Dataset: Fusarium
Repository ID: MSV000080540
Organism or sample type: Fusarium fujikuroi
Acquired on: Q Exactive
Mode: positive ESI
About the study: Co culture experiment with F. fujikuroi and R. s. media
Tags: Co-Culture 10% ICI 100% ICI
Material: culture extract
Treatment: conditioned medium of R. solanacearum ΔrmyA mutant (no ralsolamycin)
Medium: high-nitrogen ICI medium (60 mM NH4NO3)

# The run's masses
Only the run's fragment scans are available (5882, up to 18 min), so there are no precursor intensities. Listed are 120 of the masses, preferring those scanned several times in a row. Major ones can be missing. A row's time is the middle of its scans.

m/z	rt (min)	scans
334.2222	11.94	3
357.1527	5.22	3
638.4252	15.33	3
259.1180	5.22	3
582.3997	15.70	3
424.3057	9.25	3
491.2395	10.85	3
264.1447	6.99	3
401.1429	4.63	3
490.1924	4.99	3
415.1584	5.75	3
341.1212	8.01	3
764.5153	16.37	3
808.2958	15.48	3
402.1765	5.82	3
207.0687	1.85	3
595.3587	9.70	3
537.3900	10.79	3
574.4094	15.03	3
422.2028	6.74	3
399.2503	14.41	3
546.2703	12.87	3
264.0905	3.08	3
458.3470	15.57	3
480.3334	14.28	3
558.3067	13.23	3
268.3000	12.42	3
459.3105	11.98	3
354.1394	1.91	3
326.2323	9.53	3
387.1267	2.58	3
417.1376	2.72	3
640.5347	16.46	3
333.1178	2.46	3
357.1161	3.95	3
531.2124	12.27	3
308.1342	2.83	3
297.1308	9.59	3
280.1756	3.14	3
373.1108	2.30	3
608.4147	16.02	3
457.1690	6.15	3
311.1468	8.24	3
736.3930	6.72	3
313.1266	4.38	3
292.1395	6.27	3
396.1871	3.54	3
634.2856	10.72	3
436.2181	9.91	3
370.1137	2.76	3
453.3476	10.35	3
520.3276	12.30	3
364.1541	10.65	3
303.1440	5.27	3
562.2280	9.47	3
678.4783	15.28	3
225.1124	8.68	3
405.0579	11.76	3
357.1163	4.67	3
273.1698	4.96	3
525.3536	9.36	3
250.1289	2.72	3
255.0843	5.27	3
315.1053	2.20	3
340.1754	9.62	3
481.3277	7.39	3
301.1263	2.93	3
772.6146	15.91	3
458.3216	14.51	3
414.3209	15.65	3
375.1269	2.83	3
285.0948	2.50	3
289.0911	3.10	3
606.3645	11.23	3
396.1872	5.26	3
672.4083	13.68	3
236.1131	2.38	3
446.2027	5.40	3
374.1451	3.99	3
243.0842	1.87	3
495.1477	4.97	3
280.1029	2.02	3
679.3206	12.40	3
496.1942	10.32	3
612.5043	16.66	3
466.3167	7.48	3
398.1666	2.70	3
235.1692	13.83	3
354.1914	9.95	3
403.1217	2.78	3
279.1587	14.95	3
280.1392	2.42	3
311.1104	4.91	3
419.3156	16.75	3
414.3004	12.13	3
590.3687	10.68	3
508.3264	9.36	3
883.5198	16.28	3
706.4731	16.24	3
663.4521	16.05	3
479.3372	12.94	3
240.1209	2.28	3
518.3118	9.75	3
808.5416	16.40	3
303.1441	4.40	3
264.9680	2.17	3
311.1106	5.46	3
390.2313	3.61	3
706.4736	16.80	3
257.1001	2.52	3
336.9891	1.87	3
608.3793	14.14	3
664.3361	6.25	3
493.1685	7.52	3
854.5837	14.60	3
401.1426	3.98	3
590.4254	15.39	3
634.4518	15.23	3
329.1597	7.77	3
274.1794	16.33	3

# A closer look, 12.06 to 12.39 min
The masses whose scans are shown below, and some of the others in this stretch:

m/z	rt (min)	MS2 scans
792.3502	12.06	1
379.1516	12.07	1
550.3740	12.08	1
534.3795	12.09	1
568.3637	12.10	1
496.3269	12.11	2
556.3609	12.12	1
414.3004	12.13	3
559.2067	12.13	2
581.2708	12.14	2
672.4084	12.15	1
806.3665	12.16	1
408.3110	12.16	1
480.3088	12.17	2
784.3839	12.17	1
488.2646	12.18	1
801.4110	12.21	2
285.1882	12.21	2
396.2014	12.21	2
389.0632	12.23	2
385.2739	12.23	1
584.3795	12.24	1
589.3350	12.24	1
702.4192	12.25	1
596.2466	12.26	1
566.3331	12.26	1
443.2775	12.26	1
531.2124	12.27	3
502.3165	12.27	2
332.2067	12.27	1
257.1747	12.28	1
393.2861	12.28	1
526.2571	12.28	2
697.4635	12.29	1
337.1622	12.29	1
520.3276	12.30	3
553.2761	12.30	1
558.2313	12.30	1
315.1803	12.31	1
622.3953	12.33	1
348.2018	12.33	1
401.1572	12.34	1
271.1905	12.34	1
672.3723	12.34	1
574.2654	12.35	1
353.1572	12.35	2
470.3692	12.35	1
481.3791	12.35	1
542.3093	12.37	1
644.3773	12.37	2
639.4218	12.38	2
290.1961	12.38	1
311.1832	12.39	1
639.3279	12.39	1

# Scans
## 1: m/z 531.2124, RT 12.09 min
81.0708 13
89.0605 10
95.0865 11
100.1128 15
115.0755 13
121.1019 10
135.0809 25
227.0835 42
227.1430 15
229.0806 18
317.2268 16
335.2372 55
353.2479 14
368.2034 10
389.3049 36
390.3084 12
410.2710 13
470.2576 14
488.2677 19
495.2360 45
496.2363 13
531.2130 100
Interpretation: Ion C27H37ClNaO7+, likely [M+Na]+ of C27H37ClO7; structure open. Confidence 0.83. Class: Benzene and substituted derivatives. Another ion of the same compound would help confirm this.
Peaks: m/z 531.2130 C27H37ClNaO7+ (precursor); m/z 495.2360 C27H36NaO7+ (loss of HCl); m/z 135.0809 C9H11O+; m/z 121.1019 C9H13+; m/z 115.0755 C6H11O2+; m/z 95.0865 C7H11+; m/z 81.0708 C6H9+

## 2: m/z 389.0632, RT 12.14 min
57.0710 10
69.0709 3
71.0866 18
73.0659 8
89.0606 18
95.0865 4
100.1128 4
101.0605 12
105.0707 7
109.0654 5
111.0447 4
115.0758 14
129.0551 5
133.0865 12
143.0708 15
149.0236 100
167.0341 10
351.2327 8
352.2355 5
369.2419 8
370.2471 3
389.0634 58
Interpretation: Ion C17H18KO8+, likely [M+K]+ of C17H18O8; structure open. This scan alone may not settle the call. Confidence 0.76.
Peaks: m/z 389.0634 C17H18KO8+ (precursor); m/z 167.0341 C8H7O4+; m/z 149.0236 C8H5O3+; m/z 133.0865 C6H13O3+; m/z 129.0551 C6H9O3+; m/z 115.0758 C6H11O2+; m/z 109.0654 C7H9O+; m/z 105.0707 C8H9+; m/z 101.0605 C5H9O2+; m/z 95.0865 C7H11+; m/z 89.0606 C4H9O2+; m/z 73.0659 C4H9O+; m/z 71.0866 C5H11+; m/z 57.0710 C4H9+

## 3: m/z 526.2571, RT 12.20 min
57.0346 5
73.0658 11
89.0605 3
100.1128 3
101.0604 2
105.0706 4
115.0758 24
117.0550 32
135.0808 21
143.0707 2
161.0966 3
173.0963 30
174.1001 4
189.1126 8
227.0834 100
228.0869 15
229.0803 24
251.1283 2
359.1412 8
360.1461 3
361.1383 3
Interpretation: Appears at about the same time as scan 1, and together they fit one molecule, C27H37ClO7, as [M+Na]+ there and [M+NH4]+ here. That would make the ion C27H41ClNO7+.
Peaks: m/z 227.0834 C12H16ClO2+; m/z 189.1126 C9H17O4+; m/z 173.0963 C12H13O+; m/z 135.0808 C9H11O+; m/z 117.0550 C5H9O3+; m/z 115.0758 C6H11O2+; m/z 105.0706 C8H9+; m/z 73.0658 C4H9O+; m/z 57.0346 C3H5O+

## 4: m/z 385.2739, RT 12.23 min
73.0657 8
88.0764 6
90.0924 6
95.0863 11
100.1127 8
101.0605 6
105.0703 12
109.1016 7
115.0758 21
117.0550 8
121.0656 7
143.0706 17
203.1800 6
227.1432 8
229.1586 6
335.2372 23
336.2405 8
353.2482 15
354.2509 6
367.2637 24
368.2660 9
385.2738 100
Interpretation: Ion formula C25H37O3+; adduct and structure open. Confidence 1.00. Class: Steroids and steroid derivatives.
Peaks: m/z 385.2738 C25H37O3+ (precursor); m/z 367.2637 C25H35O2+ (loss of H2O); m/z 353.2482 C24H33O2+ (loss of CH4O); m/z 335.2372 C24H31O+; m/z 229.1586 C16H21O+; m/z 227.1432 C16H19O+; m/z 203.1800 C15H23+; m/z 121.0656 C8H9O+; m/z 117.0550 C5H9O3+; m/z 115.0758 C6H11O2+; m/z 109.1016 C8H13+; m/z 105.0703 C8H9+; m/z 101.0605 C5H9O2+; m/z 95.0863 C7H11+; m/z 73.0657 C4H9O+

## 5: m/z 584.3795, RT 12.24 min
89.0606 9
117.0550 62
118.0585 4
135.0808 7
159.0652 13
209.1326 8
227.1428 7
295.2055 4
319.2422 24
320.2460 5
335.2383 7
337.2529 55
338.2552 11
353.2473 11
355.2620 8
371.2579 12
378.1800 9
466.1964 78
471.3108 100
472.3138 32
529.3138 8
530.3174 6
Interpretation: Ion C31H54NO9+, likely [M+NH4]+ of C31H50O9; structure open.

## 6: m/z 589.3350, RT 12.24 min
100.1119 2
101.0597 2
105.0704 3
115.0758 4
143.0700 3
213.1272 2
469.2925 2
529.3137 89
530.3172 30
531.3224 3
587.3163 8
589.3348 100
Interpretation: Elutes with scan 5, and the two masses fit one molecule, C31H50O9, as [M+NH4]+ there and [M+Na]+ here. So this ion is probably C31H50NaO9+.
Peaks: m/z 589.3348 C31H50NaO9+ (precursor); m/z 529.3137 C29H46NaO7+ (loss of C2H4O2); m/z 115.0758 C6H11O2+

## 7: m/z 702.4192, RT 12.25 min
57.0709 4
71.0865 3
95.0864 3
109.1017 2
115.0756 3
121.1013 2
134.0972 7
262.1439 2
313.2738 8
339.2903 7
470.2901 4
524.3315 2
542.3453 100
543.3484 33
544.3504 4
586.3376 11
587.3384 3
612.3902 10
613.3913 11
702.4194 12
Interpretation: Ranked ion formulas (unconfirmed): C37H61NNaO10+, score 0.11. By mass alone: 134.0972 C9H12N+.

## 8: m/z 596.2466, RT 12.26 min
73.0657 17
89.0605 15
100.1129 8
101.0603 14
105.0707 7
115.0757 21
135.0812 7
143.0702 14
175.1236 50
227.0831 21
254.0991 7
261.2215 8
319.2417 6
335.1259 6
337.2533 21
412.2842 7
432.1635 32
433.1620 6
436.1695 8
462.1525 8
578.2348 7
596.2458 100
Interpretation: Ion C30H39NNaO10+, likely [M+Na]+ of C30H39NO10; structure open. Another ion of the same compound would help confirm this. Confidence 0.70.
Peaks: m/z 596.2458 C30H39NNaO10+ (precursor); m/z 578.2348 C30H37NNaO9+ (loss of H2O); m/z 462.1525 C24H25NNaO7+; m/z 436.1695 C20H29NaO9+•; m/z 433.1620 C24H26NaO6+; m/z 432.1635 C20H27NNaO8+; m/z 335.1259 C19H20NaO4+; m/z 254.0991 C19H12N+; m/z 135.0812 C9H11O+; m/z 115.0757 C6H11O2+; m/z 105.0707 C8H9+; m/z 101.0603 C5H9O2+; m/z 100.1129 C6H14N+; m/z 89.0605 C4H9O2+; m/z 73.0657 C4H9O+

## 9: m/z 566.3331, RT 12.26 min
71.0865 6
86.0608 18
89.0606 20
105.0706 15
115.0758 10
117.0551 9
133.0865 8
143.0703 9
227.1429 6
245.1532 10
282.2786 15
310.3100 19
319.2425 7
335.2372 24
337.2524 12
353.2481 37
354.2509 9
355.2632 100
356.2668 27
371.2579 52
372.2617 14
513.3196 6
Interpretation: By mass alone: 117.0551 C5H9O3+, 105.0706 C8H9+, 89.0606 C4H9O2+, 86.0608 C4H8NO+, 71.0865 C5H11+.

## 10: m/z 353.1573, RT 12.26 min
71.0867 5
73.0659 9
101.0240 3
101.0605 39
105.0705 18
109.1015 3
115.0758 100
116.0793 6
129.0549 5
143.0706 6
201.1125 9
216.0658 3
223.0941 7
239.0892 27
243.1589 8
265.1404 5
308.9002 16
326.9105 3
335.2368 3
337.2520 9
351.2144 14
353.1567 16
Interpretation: Tentative composition C16H26NaO7+. Confidence 0.51.
Peaks: m/z 353.1567 C16H26NaO7+ (precursor); m/z 265.1404 C13H22NaO4+ (loss of C3H4O3); m/z 239.0892 C10H16NaO5+; m/z 223.0941 C10H16NaO4+; m/z 201.1125 C10H17O4+; m/z 129.0549 C6H9O3+; m/z 115.0758 C6H11O2+; m/z 105.0705 C8H9+; m/z 101.0605 C5H9O2+; m/z 73.0659 C4H9O+; m/z 71.0867 C5H11+

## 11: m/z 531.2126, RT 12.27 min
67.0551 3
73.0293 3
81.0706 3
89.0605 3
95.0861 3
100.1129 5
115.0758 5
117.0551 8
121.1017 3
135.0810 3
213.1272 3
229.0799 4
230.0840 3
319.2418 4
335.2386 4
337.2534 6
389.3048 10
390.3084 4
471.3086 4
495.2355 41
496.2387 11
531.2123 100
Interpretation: Ion C27H37ClNaO7+, likely [M+Na]+ of C27H37ClO7; structure open. Confidence 0.87. Class: Benzene and substituted derivatives. Another ion of the same compound would help confirm this.
Peaks: m/z 531.2123 C27H37ClNaO7+ (precursor); m/z 495.2355 C27H36NaO7+ (loss of HCl); m/z 335.2386 C24H31O+; m/z 229.0799 C15H14Cl+; m/z 135.0810 C9H11O+; m/z 121.1017 C9H13+; m/z 117.0551 C5H9O3+; m/z 115.0758 C6H11O2+; m/z 95.0861 C7H11+; m/z 81.0706 C6H9+; m/z 73.0293 C3H5O2+; m/z 67.0551 C5H7+

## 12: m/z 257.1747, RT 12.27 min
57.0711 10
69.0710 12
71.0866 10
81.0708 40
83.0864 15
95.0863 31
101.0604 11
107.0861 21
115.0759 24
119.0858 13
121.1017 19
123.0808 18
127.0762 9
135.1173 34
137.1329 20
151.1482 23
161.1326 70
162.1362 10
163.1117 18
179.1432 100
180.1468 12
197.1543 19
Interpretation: Ion C14H25O4+, likely [M+H]+ of C14H24O4; structure open. Confidence 0.87.
Peaks: m/z 197.1543 C12H21O2+ (loss of C2H4O2); m/z 179.1432 C12H19O+ (loss of C2H6O3); m/z 163.1117 C11H15O+; m/z 161.1326 C12H17+; m/z 151.1482 C11H19+; m/z 137.1329 C10H17+; m/z 135.1173 C10H15+; m/z 127.0762 C7H11O2+; m/z 123.0808 C8H11O+; m/z 121.1017 C9H13+; m/z 119.0858 C9H11+; m/z 115.0759 C6H11O2+; m/z 107.0861 C8H11+; m/z 101.0604 C5H9O2+; m/z 95.0863 C7H11+; m/z 83.0864 C6H11+; m/z 81.0708 C6H9+; m/z 71.0866 C5H11+; m/z 69.0710 C5H9+; m/z 57.0711 C4H9+

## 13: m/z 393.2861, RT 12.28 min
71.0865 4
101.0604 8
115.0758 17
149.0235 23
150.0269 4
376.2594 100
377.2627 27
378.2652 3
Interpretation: Tentative composition C21H37N4O3+. Confidence 0.64.
Peaks: m/z 376.2594 C21H34N3O3+ (loss of NH3); m/z 149.0235 C8H5O3+; m/z 115.0758 C6H11O2+; m/z 101.0604 C5H9O2+
Possible structures for C21H33N3O3 [M+NH4]+ (probability): CC(C)(C)C(=O)Nc1cc(NC(=O)C(C)(C)C)cc(NC(=O)C(C)(C)C)c1 (0.25); something else (0.75)

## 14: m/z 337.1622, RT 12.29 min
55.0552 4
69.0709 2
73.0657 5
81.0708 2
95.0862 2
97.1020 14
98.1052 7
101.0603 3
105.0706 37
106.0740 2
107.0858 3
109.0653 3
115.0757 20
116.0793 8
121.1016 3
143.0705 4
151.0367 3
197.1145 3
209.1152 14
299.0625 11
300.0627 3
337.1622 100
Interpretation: Tentative composition C16H26NaO6+. Confidence 0.52.
Peaks: m/z 337.1622 C16H26NaO6+ (precursor); m/z 209.1152 C10H18NaO3+; m/z 197.1145 C9H18NaO3+; m/z 151.0367 C6H8NaO3+; m/z 121.1016 C9H13+; m/z 115.0757 C6H11O2+; m/z 109.0653 C7H9O+; m/z 107.0858 C8H11+; m/z 105.0706 C8H9+; m/z 101.0603 C5H9O2+; m/z 97.1020 C7H13+; m/z 95.0862 C7H11+; m/z 81.0708 C6H9+; m/z 73.0657 C4H9O+; m/z 69.0709 C5H9+; m/z 55.0552 C4H7+

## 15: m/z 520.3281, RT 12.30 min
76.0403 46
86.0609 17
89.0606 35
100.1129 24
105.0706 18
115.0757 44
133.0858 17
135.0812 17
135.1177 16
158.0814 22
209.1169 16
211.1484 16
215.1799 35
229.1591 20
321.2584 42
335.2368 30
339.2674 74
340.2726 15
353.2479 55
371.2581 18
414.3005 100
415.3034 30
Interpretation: Ion C29H46NO7+, likely [M+H]+ of C29H45NO7; structure open. Confidence 0.89. Class: Steroids and steroid derivatives.
Peaks: m/z 414.3005 C26H40NO3+; m/z 371.2581 C24H35O3+; m/z 353.2479 C24H33O2+; m/z 339.2674 C24H35O+; m/z 321.2584 C24H33+; m/z 229.1591 C16H21O+; m/z 215.1799 C16H23+; m/z 211.1484 C16H19+; m/z 209.1169 C12H17O3+; m/z 158.0814 C7H12NO3+; m/z 135.1177 C10H15+; m/z 135.0812 C9H11O+; m/z 115.0757 C6H11O2+; m/z 105.0706 C8H9+; m/z 100.1129 C6H14N+; m/z 86.0609 C4H8NO+; m/z 76.0403 C2H6NO2+

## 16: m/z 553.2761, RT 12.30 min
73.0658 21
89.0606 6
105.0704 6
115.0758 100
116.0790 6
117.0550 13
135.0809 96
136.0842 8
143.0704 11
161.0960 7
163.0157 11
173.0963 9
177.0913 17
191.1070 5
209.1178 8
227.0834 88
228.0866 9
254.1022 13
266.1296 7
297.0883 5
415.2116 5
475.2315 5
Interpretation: By mass alone: 117.0550 C5H9O3+, 105.0704 C8H9+, 89.0606 C4H9O2+, 73.0658 C4H9O+.

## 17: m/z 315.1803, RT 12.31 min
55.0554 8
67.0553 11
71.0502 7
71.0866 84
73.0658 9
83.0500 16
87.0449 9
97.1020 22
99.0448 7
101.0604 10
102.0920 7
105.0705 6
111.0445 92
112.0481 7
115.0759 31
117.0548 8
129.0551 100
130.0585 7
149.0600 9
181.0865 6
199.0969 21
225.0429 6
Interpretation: Ion C16H27O6+, likely [M+H]+ of C16H26O6; structure open. Confidence 0.82.
Peaks: m/z 199.0969 C10H15O4+; m/z 181.0865 C10H13O3+; m/z 149.0600 C9H9O2+; m/z 129.0551 C6H9O3+; m/z 117.0548 C5H9O3+; m/z 115.0759 C6H11O2+; m/z 111.0445 C6H7O2+; m/z 105.0705 C8H9+; m/z 101.0604 C5H9O2+; m/z 99.0448 C5H7O2+; m/z 97.1020 C7H13+; m/z 87.0449 C4H7O2+; m/z 83.0500 C5H7O+; m/z 73.0658 C4H9O+; m/z 71.0866 C5H11+; m/z 71.0502 C4H7O+; m/z 67.0553 C5H7+; m/z 55.0554 C4H7+

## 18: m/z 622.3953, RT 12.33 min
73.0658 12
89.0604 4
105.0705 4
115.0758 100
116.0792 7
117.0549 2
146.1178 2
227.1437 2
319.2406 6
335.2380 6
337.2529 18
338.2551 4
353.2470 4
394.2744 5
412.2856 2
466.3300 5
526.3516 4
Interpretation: Tentative composition C34H56NO9+. Confidence 0.65.
Peaks: m/z 353.2470 C24H33O2+; m/z 337.2529 C24H33O+; m/z 335.2380 C24H31O+; m/z 115.0758 C6H11O2+; m/z 73.0658 C4H9O+

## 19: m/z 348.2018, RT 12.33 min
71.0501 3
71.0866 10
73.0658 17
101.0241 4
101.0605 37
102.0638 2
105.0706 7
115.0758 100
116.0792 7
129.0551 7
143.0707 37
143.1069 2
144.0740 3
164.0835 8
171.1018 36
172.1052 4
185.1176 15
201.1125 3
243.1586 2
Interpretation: Ion C16H30NO7+, likely [M+NH4]+ of C16H26O7; structure open. Confidence 0.88.
Peaks: m/z 185.1176 C10H17O3+; m/z 171.1018 C9H15O3+; m/z 129.0551 C6H9O3+; m/z 115.0758 C6H11O2+; m/z 105.0706 C8H9+; m/z 101.0605 C5H9O2+; m/z 101.0241 C4H5O3+; m/z 73.0658 C4H9O+; m/z 71.0866 C5H11+

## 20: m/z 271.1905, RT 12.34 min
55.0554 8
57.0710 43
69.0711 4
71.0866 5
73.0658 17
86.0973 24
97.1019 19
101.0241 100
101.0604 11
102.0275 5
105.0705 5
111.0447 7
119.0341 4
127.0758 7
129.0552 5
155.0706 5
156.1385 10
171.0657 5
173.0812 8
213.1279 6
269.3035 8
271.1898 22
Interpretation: By mass alone: 101.0604 C5H9O2+, 101.0241 C4H5O3+, 97.1019 C7H13+, 86.0973 C5H12N+, 73.0658 C4H9O+, 71.0866 C5H11+, 57.0710 C4H9+, 55.0554 C4H7+.

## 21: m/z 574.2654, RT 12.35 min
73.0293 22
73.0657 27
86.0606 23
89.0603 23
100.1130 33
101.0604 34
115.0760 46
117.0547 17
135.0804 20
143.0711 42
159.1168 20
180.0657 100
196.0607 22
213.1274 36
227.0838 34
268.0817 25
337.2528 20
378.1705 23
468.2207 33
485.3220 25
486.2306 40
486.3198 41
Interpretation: Tentative composition C30H40NO10+. This scan alone may not settle the call. Confidence 0.73.
Peaks: m/z 378.1705 C23H24NO4+; m/z 337.2528 C24H33O+; m/z 268.0817 C12H14NO6+; m/z 213.1274 C15H17O+; m/z 196.0607 C9H10NO4+; m/z 180.0657 C9H10NO3+; m/z 159.1168 C12H15+; m/z 135.0804 C9H11O+; m/z 117.0547 C5H9O3+; m/z 115.0760 C6H11O2+; m/z 101.0604 C5H9O2+; m/z 100.1130 C6H14N+; m/z 89.0603 C4H9O2+; m/z 86.0606 C4H8NO+; m/z 73.0657 C4H9O+; m/z 73.0293 C3H5O2+

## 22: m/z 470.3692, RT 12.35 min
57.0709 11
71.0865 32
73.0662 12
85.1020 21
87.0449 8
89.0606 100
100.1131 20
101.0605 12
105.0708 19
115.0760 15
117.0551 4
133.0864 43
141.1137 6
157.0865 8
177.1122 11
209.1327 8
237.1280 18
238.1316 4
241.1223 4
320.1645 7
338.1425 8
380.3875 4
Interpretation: Ion C23H52NO8+, likely [M+NH4]+ of C23H48O8; structure open. Confidence 0.82. Class: Organooxygen compounds.
Peaks: m/z 209.1327 C16H17+; m/z 177.1122 C8H17O4+; m/z 157.0865 C8H13O3+; m/z 133.0864 C6H13O3+; m/z 115.0760 C6H11O2+; m/z 105.0708 C8H9+; m/z 101.0605 C5H9O2+; m/z 89.0606 C4H9O2+; m/z 87.0449 C4H7O2+; m/z 85.1020 C6H13+; m/z 73.0662 C4H9O+; m/z 71.0865 C5H11+; m/z 57.0709 C4H9+
Possible structures for C23H48O8 [M+NH4]+ (probability): CCCCCCCCCOCCOCCOCCOCCOCCOCCOCCO (0.16); something else (0.84)

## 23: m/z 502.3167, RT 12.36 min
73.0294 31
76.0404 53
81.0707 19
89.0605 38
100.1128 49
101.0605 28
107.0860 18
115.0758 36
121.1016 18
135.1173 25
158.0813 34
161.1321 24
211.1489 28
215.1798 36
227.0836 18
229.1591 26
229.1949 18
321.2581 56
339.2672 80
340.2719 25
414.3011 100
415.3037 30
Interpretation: Tentative composition C29H44NO6+. Another ion of the same compound would help confirm this. Confidence 0.81.
Peaks: m/z 414.3011 C26H40NO3+ (loss of C3H4O3); m/z 321.2581 C24H33+; m/z 229.1949 C17H25+; m/z 229.1591 C16H21O+; m/z 215.1798 C16H23+; m/z 211.1489 C16H19+; m/z 161.1321 C12H17+; m/z 158.0813 C7H12NO3+; m/z 135.1173 C10H15+; m/z 121.1016 C9H13+; m/z 115.0758 C6H11O2+; m/z 107.0860 C8H11+; m/z 101.0605 C5H9O2+; m/z 100.1128 C6H14N+; m/z 81.0707 C6H9+; m/z 76.0404 C2H6NO2+; m/z 73.0294 C3H5O2+

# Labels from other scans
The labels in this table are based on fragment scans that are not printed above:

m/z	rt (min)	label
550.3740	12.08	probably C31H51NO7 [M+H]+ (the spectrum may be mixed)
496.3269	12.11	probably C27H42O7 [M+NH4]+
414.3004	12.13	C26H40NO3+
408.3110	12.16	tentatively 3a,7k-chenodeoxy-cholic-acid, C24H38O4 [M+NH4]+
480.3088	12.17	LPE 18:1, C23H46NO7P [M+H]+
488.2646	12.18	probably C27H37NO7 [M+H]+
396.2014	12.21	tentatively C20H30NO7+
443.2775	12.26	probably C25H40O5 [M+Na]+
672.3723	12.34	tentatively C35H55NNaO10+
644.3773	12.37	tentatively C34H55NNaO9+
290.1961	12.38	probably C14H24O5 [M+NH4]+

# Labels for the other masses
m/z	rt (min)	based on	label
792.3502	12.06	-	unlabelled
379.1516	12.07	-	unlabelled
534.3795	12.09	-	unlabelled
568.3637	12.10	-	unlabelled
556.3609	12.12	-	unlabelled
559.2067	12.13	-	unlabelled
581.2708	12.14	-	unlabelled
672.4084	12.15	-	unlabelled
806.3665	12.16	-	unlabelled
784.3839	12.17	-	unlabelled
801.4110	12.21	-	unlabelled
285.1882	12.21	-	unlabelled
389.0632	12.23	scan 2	probably C17H18O8 [M+K]+
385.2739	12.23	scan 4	C25H37O3+
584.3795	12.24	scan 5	probably C31H50O9 [M+NH4]+
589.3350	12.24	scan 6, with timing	probably [M+Na]+ of the molecule that gives 584.3795 (C31H50O9)
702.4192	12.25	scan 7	unlabelled
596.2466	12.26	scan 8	probably C30H39NO10 [M+Na]+
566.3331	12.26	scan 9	unlabelled
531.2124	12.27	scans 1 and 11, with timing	probably [M+Na]+ of the molecule that gives 526.2571 (C27H37ClO7)
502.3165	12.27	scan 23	tentatively C29H44NO6+
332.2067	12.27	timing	probably [M+NH4]+ of the molecule that gives 315.1803 (C16H26O6)
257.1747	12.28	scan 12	probably C14H24O4 [M+H]+
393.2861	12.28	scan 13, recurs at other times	tentatively C21H37N4O3+ (perhaps background, or a peak's tail)
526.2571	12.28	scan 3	probably C27H37ClO7 [M+NH4]+
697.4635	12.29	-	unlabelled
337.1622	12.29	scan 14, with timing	probably [M+Na]+ of the molecule that gives 315.1803 (C16H26O6)
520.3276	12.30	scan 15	probably C29H45NO7 [M+H]+
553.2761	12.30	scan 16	unlabelled
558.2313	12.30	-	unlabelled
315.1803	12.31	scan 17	probably C16H26O6 [M+H]+
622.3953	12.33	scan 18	tentatively C34H56NO9+
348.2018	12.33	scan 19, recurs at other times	probably C16H26O7 [M+NH4]+ (perhaps background, or a peak's tail)
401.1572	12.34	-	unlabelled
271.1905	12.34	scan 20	unlabelled
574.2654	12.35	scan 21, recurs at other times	tentatively C30H40NO10+ (perhaps background, or a peak's tail)
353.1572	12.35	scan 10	tentatively C16H26NaO7+
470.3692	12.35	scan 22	probably C23H48O8 [M+NH4]+
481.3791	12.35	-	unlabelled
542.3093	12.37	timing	probably [M+Na]+ of the molecule that gives 520.3276 (C29H45NO7)
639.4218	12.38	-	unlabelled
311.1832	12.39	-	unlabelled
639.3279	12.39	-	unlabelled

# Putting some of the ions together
- At 12.24 min, 2 masses probably come from one molecule, C31H50O9: 584.3795 [M+NH4]+ and 589.3350 [M+Na]+.
- At 12.28 min, 2 masses probably come from one molecule, C27H37ClO7: 526.2571 [M+NH4]+ and 531.2124 [M+Na]+.
- At 12.30 min, 2 masses probably come from one molecule, C29H45NO7: 520.3276 [M+H]+ and 542.3093 [M+Na]+.
- At 12.31 min, 3 masses probably come from one molecule, C16H26O6: 315.1803 [M+H]+, 337.1622 [M+Na]+ and 332.2067 [M+NH4]+.